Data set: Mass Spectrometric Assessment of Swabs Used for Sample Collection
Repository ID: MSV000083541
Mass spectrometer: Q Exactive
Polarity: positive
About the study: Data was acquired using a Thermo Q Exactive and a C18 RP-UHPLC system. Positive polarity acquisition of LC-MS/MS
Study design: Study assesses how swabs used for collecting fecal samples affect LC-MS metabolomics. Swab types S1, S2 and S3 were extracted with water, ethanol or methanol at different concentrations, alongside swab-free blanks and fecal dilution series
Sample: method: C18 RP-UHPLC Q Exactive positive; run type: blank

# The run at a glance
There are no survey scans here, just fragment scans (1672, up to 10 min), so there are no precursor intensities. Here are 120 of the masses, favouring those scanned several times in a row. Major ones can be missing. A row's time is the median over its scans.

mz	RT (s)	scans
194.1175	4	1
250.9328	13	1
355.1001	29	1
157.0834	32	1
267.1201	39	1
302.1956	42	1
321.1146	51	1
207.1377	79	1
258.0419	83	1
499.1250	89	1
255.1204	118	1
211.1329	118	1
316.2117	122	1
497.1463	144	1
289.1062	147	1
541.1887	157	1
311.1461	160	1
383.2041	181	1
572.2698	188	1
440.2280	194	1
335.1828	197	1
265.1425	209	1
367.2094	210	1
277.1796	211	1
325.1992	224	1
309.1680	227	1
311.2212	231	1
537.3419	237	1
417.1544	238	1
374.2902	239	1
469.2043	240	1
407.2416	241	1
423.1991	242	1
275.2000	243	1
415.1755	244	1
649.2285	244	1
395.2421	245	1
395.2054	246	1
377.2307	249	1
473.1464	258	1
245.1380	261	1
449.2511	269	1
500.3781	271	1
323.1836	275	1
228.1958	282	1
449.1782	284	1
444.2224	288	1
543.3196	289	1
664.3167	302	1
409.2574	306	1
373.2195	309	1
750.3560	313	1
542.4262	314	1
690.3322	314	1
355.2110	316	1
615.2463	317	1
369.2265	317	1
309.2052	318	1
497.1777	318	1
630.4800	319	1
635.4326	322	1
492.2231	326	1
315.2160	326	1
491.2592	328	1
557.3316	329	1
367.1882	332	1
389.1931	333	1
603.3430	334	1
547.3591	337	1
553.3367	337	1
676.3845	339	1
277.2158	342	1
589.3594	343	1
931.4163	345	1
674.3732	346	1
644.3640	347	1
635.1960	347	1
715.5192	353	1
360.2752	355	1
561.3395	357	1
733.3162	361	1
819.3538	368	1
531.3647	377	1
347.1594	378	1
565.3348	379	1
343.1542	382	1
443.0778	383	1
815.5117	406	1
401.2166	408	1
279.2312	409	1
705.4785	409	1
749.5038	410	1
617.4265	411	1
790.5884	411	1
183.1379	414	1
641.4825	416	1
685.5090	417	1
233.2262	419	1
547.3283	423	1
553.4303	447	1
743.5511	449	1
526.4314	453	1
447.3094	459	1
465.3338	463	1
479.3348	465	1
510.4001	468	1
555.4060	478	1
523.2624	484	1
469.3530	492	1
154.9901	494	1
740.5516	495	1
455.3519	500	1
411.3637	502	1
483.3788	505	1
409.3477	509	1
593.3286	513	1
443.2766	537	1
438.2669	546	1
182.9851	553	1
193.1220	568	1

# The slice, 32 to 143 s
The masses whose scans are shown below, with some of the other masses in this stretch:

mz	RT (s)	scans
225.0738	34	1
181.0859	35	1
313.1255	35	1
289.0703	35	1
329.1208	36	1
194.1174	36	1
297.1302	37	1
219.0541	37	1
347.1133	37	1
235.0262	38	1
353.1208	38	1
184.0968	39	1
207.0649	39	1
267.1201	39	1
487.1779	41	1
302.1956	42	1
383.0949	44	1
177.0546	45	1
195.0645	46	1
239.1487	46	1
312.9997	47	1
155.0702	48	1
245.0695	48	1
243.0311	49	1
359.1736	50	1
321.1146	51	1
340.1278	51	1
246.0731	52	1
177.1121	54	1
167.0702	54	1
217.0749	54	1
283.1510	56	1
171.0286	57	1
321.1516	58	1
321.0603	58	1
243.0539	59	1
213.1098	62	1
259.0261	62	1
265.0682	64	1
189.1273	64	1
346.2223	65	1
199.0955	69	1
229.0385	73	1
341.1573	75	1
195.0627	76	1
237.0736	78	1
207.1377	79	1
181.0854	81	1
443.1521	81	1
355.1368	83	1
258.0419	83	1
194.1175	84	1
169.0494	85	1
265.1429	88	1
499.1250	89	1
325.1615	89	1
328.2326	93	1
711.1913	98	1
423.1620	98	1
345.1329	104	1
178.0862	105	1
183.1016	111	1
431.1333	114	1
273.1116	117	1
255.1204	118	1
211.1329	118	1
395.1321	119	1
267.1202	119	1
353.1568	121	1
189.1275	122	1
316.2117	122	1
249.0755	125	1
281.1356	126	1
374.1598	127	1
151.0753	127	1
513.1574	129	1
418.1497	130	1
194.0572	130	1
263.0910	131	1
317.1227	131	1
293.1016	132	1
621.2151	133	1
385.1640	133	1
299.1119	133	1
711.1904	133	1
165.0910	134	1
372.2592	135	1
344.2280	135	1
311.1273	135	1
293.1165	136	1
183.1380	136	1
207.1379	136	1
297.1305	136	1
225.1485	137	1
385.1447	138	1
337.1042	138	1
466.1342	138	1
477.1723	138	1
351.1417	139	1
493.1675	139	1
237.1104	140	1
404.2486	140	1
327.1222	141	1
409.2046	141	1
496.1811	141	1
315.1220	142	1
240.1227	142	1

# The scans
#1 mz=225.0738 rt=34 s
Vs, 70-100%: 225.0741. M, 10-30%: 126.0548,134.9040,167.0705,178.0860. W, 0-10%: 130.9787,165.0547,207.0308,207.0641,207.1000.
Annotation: Best ion formula, uncertain: C9H14NaO5+. Another ion of the same compound would help confirm this.

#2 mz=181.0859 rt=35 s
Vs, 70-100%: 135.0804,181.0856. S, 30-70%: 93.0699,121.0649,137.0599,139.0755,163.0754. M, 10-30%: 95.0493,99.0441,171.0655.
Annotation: Ion C10H13O3+, likely [M+H]+ of C10H12O3; structure open.
Ranked candidates for C10H12O3 [M+H]+:
  0.05 Coniferyl alcohol, COc1cc(C=CCO)ccc1O
  0.95 something else
Fragment ions:
  93.0699: C7H9+
  95.0493: C6H7O+
  99.0441: C5H7O2+
  121.0649: C8H9O+
  135.0804: C9H11O+
  137.0599: C8H9O2+
  139.0755: C8H11O2+
  163.0754: C10H11O2+
  181.0856: C10H13O3+ precursor

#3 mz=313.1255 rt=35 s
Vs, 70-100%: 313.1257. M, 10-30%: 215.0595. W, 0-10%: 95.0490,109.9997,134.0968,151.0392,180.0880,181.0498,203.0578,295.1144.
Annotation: Neutral losses: H2O to 295.1144. By mass alone: 134.0968 C9H12N+, 95.0490 C6H7O+. Formula: undetermined. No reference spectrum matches.

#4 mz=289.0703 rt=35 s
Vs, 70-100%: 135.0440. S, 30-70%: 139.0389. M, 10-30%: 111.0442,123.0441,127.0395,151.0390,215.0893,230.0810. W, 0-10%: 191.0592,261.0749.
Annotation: Ion C15H13O6+, likely [M+H]+ of C15H12O6; structure open.
Ranked candidates for C15H12O6 [M+H]+:
  0.12 2-(3,4-dihydroxyphenyl)-2H-chromene-3,5,7-triol, OC1=Cc2c(O)cc(O)cc2OC1c1ccc(O)c(O)c1
  0.06 Oc1ccc2c(c1)OC1c3c(O)cc(O)cc3OC2C1O
  0.05 2-(2,6-dihydroxyphenyl)-5,7-dihydroxy-4H-chromen-3-one, O=C1Cc2c(O)cc(O)cc2OC1c1c(O)cccc1O
  0.77 something else
Fragment ions:
  111.0442: C6H7O2+
  123.0441: C7H7O2+
  127.0395: C6H7O3+
  135.0440: C8H7O2+
  139.0389: C7H7O3+
  151.0390: C8H7O3+
  261.0749: C14H13O5+

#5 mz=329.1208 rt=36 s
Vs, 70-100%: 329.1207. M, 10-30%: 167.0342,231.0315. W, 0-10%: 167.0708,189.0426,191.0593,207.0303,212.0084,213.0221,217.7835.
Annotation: By mass alone: 167.0708 C9H11O3+. Formula: undetermined. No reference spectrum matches.

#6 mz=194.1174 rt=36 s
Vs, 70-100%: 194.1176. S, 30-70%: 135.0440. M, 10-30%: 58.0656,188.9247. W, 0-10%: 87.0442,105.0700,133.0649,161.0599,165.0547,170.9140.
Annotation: [M]+ of C11H16NO2; a weak lead is (4-carboxyphenyl)methyl-trimethylazanium, C[N+](C)(C)Cc1ccc(C(=O)O)cc1 or something close to it.
Ranked candidates for C11H16NO2 [M]+:
  0.47 (4-carboxyphenyl)methyl-trimethylazanium, C[N+](C)(C)Cc1ccc(C(=O)O)cc1
  0.03 (3-carboxyphenyl)methyl-trimethylazanium, C[N+](C)(C)Cc1cccc(C(=O)O)c1
  0.50 something else
Fragment ions:
  58.0656: C3H8N+
  87.0442: C4H7O2+
  105.0700: C8H9+
  133.0649: C9H9O+
  135.0440: C8H7O2+
  194.1176: C11H16NO2+ precursor

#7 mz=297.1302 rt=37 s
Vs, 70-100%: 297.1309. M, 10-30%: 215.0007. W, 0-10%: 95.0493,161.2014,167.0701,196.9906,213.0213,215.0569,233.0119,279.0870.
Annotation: By mass alone: 95.0493 C6H7O+. Formula: undetermined. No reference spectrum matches.

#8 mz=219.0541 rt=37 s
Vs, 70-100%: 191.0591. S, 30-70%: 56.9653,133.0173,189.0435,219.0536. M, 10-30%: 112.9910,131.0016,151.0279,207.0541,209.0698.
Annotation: Reads as calcium adduct ion (CaC7H15O5+).

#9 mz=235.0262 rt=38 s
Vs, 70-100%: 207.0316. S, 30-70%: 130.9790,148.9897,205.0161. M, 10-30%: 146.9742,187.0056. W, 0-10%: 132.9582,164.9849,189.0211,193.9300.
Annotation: Reads as iron adduct ion (FeC7H15O5+).

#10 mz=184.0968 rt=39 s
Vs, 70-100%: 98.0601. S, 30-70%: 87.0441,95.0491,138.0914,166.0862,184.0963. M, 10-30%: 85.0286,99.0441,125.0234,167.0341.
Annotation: The ion is C9H14NO3+.
Ranked candidates for C9H13NO3 [M+H]+:
  0.11 4-(pent-4-ynoylamino)butanoic acid, C#CCCC(=O)NCCCC(=O)O
  0.89 something else
Fragment ions:
  85.0286: C4H5O2+
  87.0441: C4H7O2+
  95.0491: C6H7O+
  98.0601: C5H8NO+
  99.0441: C5H7O2+
  125.0234: C6H5O3+
  138.0914: C8H12NO+
  166.0862: C9H12NO2+
  184.0963: C9H14NO3+ precursor

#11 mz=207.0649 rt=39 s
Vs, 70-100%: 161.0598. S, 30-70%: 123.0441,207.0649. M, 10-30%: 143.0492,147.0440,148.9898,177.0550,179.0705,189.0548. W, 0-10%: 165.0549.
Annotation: The ion is C11H11O4+.
Fragment ions:
  123.0441: C7H7O2+
  143.0492: C10H7O+
  147.0440: C9H7O2+
  161.0598: C10H9O2+
  165.0549: C9H9O3+
  177.0550: C10H9O3+
  179.0705: C10H11O3+
  189.0548: C11H9O3+
  207.0649: C11H11O4+ precursor

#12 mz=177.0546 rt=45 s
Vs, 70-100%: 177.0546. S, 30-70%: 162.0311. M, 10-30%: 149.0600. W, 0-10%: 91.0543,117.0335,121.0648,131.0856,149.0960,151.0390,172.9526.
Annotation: The ion is C10H9O3+.
Fragment ions:
  91.0543: C7H7+
  117.0335: C8H5O+
  121.0648: C8H9O+
  149.0600: C9H9O2+
  151.0390: C8H7O3+
  162.0311: C9H6O3+•
  177.0546: C10H9O3+ precursor

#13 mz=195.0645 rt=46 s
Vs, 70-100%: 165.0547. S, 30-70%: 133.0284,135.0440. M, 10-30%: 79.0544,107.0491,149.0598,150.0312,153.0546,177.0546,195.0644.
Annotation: Ion C10H11O4+, likely [M+H]+ of C10H10O4; structure open.
Fragment ions:
  79.0544: C6H7+
  107.0491: C7H7O+
  133.0284: C8H5O2+
  135.0440: C8H7O2+
  149.0598: C9H9O2+
  150.0312: C8H6O3+•
  153.0546: C8H9O3+
  165.0547: C9H9O3+
  177.0546: C10H9O3+
  195.0644: C10H11O4+ precursor

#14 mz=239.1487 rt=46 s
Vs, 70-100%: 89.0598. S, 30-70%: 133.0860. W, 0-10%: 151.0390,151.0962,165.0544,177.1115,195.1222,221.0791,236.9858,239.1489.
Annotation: The ion is C10H23O6+. Class: Organooxygen compounds. May be an in-source fragment.
Fragment ions:
  89.0598: C4H9O2+
  133.0860: C6H13O3+
  239.1489: C10H23O6+ precursor

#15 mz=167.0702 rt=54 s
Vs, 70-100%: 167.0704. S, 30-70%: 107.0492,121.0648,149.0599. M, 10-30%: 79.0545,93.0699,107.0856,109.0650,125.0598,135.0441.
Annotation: The ion is C9H11O3+.
Fragment ions:
  79.0545: C6H7+
  93.0699: C7H9+
  107.0492: C7H7O+
  109.0650: C7H9O+
  121.0648: C8H9O+
  125.0598: C7H9O2+
  135.0441: C8H7O2+
  149.0599: C9H9O2+
  167.0704: C9H11O3+ precursor

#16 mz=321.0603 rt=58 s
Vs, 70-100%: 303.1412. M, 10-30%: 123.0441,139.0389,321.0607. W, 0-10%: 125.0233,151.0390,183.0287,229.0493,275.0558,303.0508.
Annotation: The ion is C15H13O8+.

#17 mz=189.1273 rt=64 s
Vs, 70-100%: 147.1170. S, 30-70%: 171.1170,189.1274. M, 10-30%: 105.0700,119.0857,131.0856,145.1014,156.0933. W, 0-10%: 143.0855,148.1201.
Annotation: The ion is C13H17O+.
Fragment ions:
  105.0700: C8H9+
  119.0857: C9H11+
  131.0856: C10H11+
  143.0855: C11H11+
  145.1014: C11H13+
  147.1170: C11H15+
  156.0933: C12H12+•
  171.1170: C13H15+
  189.1274: C13H17O+ precursor

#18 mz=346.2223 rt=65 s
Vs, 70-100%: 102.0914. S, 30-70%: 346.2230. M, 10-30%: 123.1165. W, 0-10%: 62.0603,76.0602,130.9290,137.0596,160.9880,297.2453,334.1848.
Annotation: Ion C17H32NO6+, likely [M+H]+ of C17H31NO6; structure open.
Ranked candidates for C17H31NO6 [M+H]+:
  0.16 CC1(C)CC(OC(=O)CCC(=O)OCCO)CC(C)(C)N1CCO (in silico)
  0.05 CC1(C)CC(OCCOC(=O)CCC(=O)O)CC(C)(C)N1CCO (in silico)
  0.79 something else
Fragment ions:
  62.0603: C2H8NO+
  102.0914: C5H12NO+
  123.1165: C9H15+
  137.0596: C8H9O2+
  346.2230: C17H32NO6+ precursor

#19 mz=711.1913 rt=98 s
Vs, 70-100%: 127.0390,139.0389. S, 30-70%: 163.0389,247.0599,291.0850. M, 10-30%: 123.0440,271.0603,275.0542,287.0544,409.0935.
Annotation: Ion C35H35O16+, likely [M+H]+ of C35H34O16; structure open. Class: Flavonoids.
Ranked candidates for C35H34O16 [M+H]+:
  0.16 Oc1cc(O)c2c(c1)OC(c1ccc(O)c(O)c1)C(OC1OCC(O)C(O)C1O)C2c1c(O)cc(O)c2c1OC(c1ccc(O)c(O)c1)C(O)C2 (in silico)
  0.06 Oc1cc(O)c2c(c1)OC(c1ccc(O)c(O)c1)C(O)C2c1c(OC2OCC(O)C(O)C2O)cc(O)c2c1OC(c1ccc(O)c(O)c1)C(O)C2
  0.78 something else
Fragment ions:
  123.0440: C7H7O2+
  127.0390: C6H7O3+
  139.0389: C7H7O3+
  163.0389: C9H7O3+
  247.0599: C13H11O5+
  271.0603: C15H11O5+
  275.0542: C14H11O6+
  287.0544: C15H11O6+
  409.0935: C22H17O8+

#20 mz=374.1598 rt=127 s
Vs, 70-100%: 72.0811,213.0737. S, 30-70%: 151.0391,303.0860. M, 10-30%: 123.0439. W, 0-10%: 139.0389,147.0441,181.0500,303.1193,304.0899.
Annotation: Ion C20H24NO6+, likely [M+H]+ of C20H23NO6; structure open. Class: Flavonoids.
Fragment ions:
  72.0811: C4H10N+
  123.0439: C7H7O2+
  139.0389: C7H7O3+
  151.0391: C8H7O3+
  303.0860: C16H15O6+

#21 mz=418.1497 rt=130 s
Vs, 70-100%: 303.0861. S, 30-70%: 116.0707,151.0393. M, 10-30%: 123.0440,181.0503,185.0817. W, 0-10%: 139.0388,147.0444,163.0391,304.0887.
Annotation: Ion C21H24NO8+, likely [M+H]+ of C21H23NO8; structure open. Class: Flavonoids.
Ranked candidates for C21H23NO8 [M+H]+:
  0.17 O=C(O)C1CCCN1Cc1c(O)cc(O)c2c1OC(c1ccc(O)c(O)c1)C(O)C2 (in silico)
  0.83 something else
Fragment ions:
  116.0707: C5H10NO2+
  123.0440: C7H7O2+
  139.0388: C7H7O3+
  147.0444: C9H7O2+
  151.0393: C8H7O3+
  181.0503: C9H9O4+
  185.0817: C9H13O4+
  303.0861: C16H15O6+

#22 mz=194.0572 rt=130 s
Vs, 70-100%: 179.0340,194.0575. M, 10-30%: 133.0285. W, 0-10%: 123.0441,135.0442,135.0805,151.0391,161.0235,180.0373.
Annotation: Reads as calcium adduct ion (CaC4H14N2O4+).

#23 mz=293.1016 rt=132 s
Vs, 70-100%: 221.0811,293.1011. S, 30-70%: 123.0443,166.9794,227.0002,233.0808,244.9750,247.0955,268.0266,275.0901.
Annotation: Best ion formula, uncertain: C15H17O6+. Another ion of the same compound would help confirm this.
Fragment ions:
  123.0443: C7H7O2+
  221.0811: C12H13O4+
  233.0808: C13H13O4+
  247.0955: C14H15O4+
  293.1011: C15H17O6+ precursor

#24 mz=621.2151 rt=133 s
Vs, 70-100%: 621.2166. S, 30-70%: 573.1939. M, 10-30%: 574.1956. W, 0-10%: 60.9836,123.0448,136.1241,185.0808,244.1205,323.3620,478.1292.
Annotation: The ion is C28H38NaO14+. A better scan would help confirm this.
Fragment ions:
  123.0448: C7H7O2+
  185.0808: C9H13O4+
  478.1292: C17H27NaO14+•
  573.1939: C27H34NaO12+
  621.2166: C28H38NaO14+ precursor

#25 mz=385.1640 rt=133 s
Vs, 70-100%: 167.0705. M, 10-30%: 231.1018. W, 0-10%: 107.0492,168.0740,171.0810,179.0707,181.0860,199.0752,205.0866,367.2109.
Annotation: Ion C22H25O6+, likely [M+H]+ of C22H24O6; structure open.
Fragment ions:
  107.0492: C7H7O+
  167.0705: C9H11O3+
  171.0810: C12H11O+
  179.0707: C10H11O3+
  181.0860: C10H13O3+
  199.0752: C13H11O2+
  231.1018: C14H15O3+

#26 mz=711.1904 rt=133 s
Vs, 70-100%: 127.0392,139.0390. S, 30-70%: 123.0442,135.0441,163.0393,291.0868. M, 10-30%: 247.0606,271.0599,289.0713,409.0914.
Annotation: Ion C35H35O16+, likely [M+H]+ of C35H34O16; structure open. Class: Flavonoids.
Ranked candidates for C35H34O16 [M+H]+:
  0.16 Oc1cc(O)c2c(c1)OC(c1ccc(O)c(O)c1)C(OC1OCC(O)C(O)C1O)C2c1c(O)cc(O)c2c1OC(c1ccc(O)c(O)c1)C(O)C2 (in silico)
  0.06 Oc1cc(O)c2c(c1)OC(c1ccc(O)c(O)c1)C(O)C2c1c(OC2OCC(O)C(O)C2O)cc(O)c2c1OC(c1ccc(O)c(O)c1)C(O)C2
  0.78 something else
Fragment ions:
  123.0442: C7H7O2+
  127.0392: C6H7O3+
  135.0441: C8H7O2+
  139.0390: C7H7O3+
  163.0393: C9H7O3+
  247.0606: C13H11O5+
  271.0599: C15H11O5+
  289.0713: C15H13O6+
  291.0868: C15H15O6+
  409.0914: C22H17O8+

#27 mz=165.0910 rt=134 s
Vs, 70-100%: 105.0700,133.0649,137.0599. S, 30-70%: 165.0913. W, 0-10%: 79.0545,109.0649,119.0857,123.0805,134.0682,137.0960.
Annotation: Isoeugenol, C10H12O2, [M+H]+, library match (level 2). SMILES CC=Cc1ccc(O)c(OC)c1. Compound class: Benzenoids > Phenols.
Fragment ions:
  105.0700: C8H9+
  109.0649: C7H9O+
  133.0649: C9H9O+
  137.0599: C8H9O2+
  165.0913: C10H13O2+ precursor

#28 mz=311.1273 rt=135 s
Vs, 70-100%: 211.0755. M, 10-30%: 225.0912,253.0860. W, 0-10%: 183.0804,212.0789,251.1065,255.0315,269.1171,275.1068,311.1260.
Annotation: The ion is C19H19O4+. A better scan would help confirm this.
Fragment ions:
  183.0804: C13H11O+
  211.0755: C14H11O2+
  225.0912: C15H13O2+
  251.1065: C17H15O2+
  253.0860: C16H13O3+
  269.1171: C17H17O3+
  275.1068: C19H15O2+
  311.1260: C19H19O4+ precursor

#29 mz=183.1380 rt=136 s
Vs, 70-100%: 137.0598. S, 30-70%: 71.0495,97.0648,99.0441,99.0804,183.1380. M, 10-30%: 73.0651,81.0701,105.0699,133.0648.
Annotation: Ion C11H19O2+, likely [M+H]+ of C11H18O2; structure open.
Fragment ions:
  71.0495: C4H7O+
  73.0651: C4H9O+
  81.0701: C6H9+
  97.0648: C6H9O+
  99.0441: C5H7O2+
  99.0804: C6H11O+
  105.0699: C8H9+
  183.1380: C11H19O2+ precursor

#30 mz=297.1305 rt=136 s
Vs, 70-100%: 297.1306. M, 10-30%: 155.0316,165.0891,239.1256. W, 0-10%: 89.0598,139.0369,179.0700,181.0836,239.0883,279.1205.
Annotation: Ion C13H22NaO6+, likely [M+Na]+ of C13H22O6; structure open.
Fragment ions:
  89.0598: C4H9O2+
  139.0369: C5H8NaO3+
  155.0316: C5H8NaO4+
  165.0891: C8H14NaO2+
  179.0700: C10H11O3+
  181.0836: C8H14NaO3+
  239.0883: C10H16NaO5+
  239.1256: C11H20NaO4+
  279.1205: C13H20NaO5+
  297.1306: C13H22NaO6+ precursor

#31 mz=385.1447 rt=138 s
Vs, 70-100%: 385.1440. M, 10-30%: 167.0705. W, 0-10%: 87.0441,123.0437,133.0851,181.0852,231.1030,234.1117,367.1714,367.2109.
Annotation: By mass alone: 87.0441 C4H7O2+. Formula: undetermined. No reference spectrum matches.

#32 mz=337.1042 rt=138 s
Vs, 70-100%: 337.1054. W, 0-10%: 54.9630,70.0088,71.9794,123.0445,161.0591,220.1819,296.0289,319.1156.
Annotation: The ion is C18H18NaO5+. Another ion of the same compound would help confirm this.

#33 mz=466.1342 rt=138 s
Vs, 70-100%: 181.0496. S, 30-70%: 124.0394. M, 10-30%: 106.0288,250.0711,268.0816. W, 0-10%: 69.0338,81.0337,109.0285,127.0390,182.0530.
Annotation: The ion is C21H24NO11+. Class: Tannins.
Fragment ions:
  81.0337: C5H5O+
  106.0288: C6H4NO+
  109.0285: C6H5O2+
  124.0394: C6H6NO2+
  181.0496: C9H9O4+
  250.0711: C12H12NO5+
  268.0816: C12H14NO6+

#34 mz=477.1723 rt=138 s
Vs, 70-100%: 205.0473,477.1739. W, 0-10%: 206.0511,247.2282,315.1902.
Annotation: Best ion formula, uncertain: C22H30NaO10+.
Fragment ions:
  205.0473: C9H10NaO4+
  477.1739: C22H30NaO10+ precursor

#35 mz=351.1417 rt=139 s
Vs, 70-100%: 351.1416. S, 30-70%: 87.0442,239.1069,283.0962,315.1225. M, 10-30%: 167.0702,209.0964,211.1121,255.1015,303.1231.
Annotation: By mass alone: 87.0442 C4H7O2+. Formula: undetermined. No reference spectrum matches.

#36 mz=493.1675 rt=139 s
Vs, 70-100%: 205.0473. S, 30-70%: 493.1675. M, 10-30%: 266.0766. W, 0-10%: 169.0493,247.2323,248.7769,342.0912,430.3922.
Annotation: Ion C22H30NaO11+, likely [M+Na]+ of C22H30O11; structure open. A better scan would help confirm this.
Ranked candidates for C22H30O11 [M+Na]+:
  0.15 COc1cc(C(O)C(CO)Oc2c(OC)cc(C(O)C(O)CO)cc2OC)cc(OC)c1O (in silico)
  0.85 something else
Fragment ions:
  205.0473: C9H10NaO4+
  266.0766: C11H15NaO6+•
  493.1675: C22H30NaO11+ precursor

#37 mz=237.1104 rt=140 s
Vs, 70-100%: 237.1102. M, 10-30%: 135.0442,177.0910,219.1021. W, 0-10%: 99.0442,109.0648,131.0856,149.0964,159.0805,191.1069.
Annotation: By mass alone: 131.0856 C10H11+, 109.0648 C7H9O+, 99.0442 C5H7O2+. Formula: undetermined. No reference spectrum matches.

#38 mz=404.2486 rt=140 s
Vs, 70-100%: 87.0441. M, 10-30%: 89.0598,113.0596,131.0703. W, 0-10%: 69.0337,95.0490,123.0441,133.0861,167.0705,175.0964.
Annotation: Best ion formula, uncertain: C16H38NO10+. Another ion of the same compound would help confirm this.
Fragment ions:
  87.0441: C4H7O2+
  89.0598: C4H9O2+
  113.0596: C6H9O2+
  123.0441: C7H7O2+
  131.0703: C6H11O3+
  133.0861: C6H13O3+
  175.0964: C8H15O4+

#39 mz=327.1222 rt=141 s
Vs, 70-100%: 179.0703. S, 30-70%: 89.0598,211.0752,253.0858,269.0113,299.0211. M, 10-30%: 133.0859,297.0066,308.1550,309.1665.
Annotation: Best ion formula, uncertain: C19H19O5+.

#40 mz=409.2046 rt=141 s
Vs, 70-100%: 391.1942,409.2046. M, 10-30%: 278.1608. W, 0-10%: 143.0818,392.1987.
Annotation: Neutral losses: H2O to 391.1942. By mass alone: 143.0818 C6H11N2O2+. Tentative formulas, best first: C14H29N6O8+, score 0.16. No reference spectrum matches.

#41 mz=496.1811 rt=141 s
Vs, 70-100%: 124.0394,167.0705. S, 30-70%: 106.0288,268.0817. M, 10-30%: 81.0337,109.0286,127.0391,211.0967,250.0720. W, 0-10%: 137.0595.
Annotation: Ion C23H30NO11+, likely [M+H]+ of C23H29NO11; structure open.
Ranked candidates for C23H29NO11 [M+H]+:
  0.13 COc1cc(CC(O)CO)cc(OC)c1OC1OC(COC(=O)c2cccnc2)C(O)C(O)C1O (in silico)
  0.87 something else
Fragment ions:
  81.0337: C5H5O+
  106.0288: C6H4NO+
  109.0286: C6H5O2+
  124.0394: C6H6NO2+
  127.0391: C6H7O3+
  137.0595: C8H9O2+
  167.0705: C9H11O3+
  211.0967: C11H15O4+
  250.0720: C12H12NO5+
  268.0817: C12H14NO6+

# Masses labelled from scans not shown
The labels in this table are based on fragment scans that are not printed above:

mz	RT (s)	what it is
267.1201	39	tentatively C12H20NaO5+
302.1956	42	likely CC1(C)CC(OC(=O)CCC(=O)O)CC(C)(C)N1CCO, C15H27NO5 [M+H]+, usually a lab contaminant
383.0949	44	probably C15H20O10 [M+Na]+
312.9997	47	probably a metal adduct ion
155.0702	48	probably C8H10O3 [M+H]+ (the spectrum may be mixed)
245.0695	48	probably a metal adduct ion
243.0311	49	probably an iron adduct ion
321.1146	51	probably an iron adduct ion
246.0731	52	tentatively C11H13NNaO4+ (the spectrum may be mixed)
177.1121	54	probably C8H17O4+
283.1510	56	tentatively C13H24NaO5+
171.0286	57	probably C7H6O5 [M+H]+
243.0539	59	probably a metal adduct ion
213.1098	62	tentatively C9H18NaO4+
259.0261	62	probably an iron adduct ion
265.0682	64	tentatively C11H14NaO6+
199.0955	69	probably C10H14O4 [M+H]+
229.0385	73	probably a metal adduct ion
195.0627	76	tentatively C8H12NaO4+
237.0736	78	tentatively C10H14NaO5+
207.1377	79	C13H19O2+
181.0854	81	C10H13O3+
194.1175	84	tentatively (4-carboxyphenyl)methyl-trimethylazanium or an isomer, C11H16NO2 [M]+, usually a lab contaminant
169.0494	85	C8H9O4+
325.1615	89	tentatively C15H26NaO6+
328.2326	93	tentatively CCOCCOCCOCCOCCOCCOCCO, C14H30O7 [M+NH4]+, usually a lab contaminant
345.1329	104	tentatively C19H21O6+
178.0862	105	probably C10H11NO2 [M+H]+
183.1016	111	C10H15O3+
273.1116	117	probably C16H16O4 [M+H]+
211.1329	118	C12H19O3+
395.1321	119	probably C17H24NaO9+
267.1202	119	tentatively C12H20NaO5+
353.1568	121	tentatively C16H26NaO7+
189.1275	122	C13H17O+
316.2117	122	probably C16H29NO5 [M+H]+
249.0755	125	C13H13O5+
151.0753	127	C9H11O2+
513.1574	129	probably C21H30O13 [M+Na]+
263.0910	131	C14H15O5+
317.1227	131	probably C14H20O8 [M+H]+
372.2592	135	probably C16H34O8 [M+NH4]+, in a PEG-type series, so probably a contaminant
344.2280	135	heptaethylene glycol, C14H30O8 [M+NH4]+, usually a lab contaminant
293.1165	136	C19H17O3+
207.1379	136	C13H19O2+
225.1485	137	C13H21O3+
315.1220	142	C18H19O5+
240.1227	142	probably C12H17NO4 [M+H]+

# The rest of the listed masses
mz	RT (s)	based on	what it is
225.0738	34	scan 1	tentatively C9H14NaO5+
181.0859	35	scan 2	probably C10H12O3 [M+H]+
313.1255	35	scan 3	no label
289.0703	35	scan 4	probably C15H12O6 [M+H]+
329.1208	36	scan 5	no label
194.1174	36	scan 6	tentatively (4-carboxyphenyl)methyl-trimethylazanium or an isomer, C11H16NO2 [M]+, usually a lab contaminant
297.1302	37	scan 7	no label
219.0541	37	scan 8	probably a calcium adduct ion
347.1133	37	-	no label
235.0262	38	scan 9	probably an iron adduct ion
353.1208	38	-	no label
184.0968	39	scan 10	C9H14NO3+
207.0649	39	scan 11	C11H11O4+
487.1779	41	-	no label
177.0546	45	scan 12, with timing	probably [M+H-H2O]+ of the molecule that gives 195.0645 (C10H10O4)
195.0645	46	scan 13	probably C10H10O4 [M+H]+
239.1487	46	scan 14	C10H23O6+
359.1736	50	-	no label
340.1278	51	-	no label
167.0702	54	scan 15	C9H11O3+
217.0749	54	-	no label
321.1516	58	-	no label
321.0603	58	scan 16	probably C15H13O8+
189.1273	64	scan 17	C13H17O+
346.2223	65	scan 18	probably C17H31NO6 [M+H]+
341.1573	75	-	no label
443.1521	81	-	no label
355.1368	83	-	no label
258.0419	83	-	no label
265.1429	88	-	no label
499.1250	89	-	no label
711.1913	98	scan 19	probably C35H34O16 [M+H]+
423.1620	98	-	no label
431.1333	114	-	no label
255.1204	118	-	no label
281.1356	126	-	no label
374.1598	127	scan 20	probably C20H23NO6 [M+H]+
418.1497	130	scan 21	probably C21H23NO8 [M+H]+
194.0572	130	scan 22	probably a calcium adduct ion
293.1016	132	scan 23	tentatively C15H17O6+
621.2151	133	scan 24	probably C28H38NaO14+
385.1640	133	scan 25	probably C22H24O6 [M+H]+
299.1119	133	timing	probably [M+H-H2O]+ of the molecule that gives 317.1227 (C14H20O8)
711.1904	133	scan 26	probably C35H34O16 [M+H]+
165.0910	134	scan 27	putatively Isoeugenol, C10H12O2 [M+H]+
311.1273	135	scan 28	probably C19H19O4+
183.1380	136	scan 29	probably C11H18O2 [M+H]+
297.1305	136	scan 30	probably C13H22O6 [M+Na]+
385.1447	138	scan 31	no label
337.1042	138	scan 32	probably C18H18NaO5+
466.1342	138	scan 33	C21H24NO11+
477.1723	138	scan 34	tentatively C22H30NaO10+
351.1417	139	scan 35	no label
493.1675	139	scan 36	probably C22H30O11 [M+Na]+
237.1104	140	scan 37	no label
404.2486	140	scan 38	tentatively C16H38NO10+
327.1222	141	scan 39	tentatively C19H19O5+
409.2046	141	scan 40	no label
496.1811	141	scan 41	probably C23H29NO11 [M+H]+

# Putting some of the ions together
- At 46 s, 2 masses probably come from one molecule, C10H10O4: 195.0645 [M+H]+ and 177.0546 [M+H-H2O]+.
- At 131 s, 2 masses probably come from one molecule, C14H20O8: 317.1227 [M+H]+ and 299.1119 [M+H-H2O]+.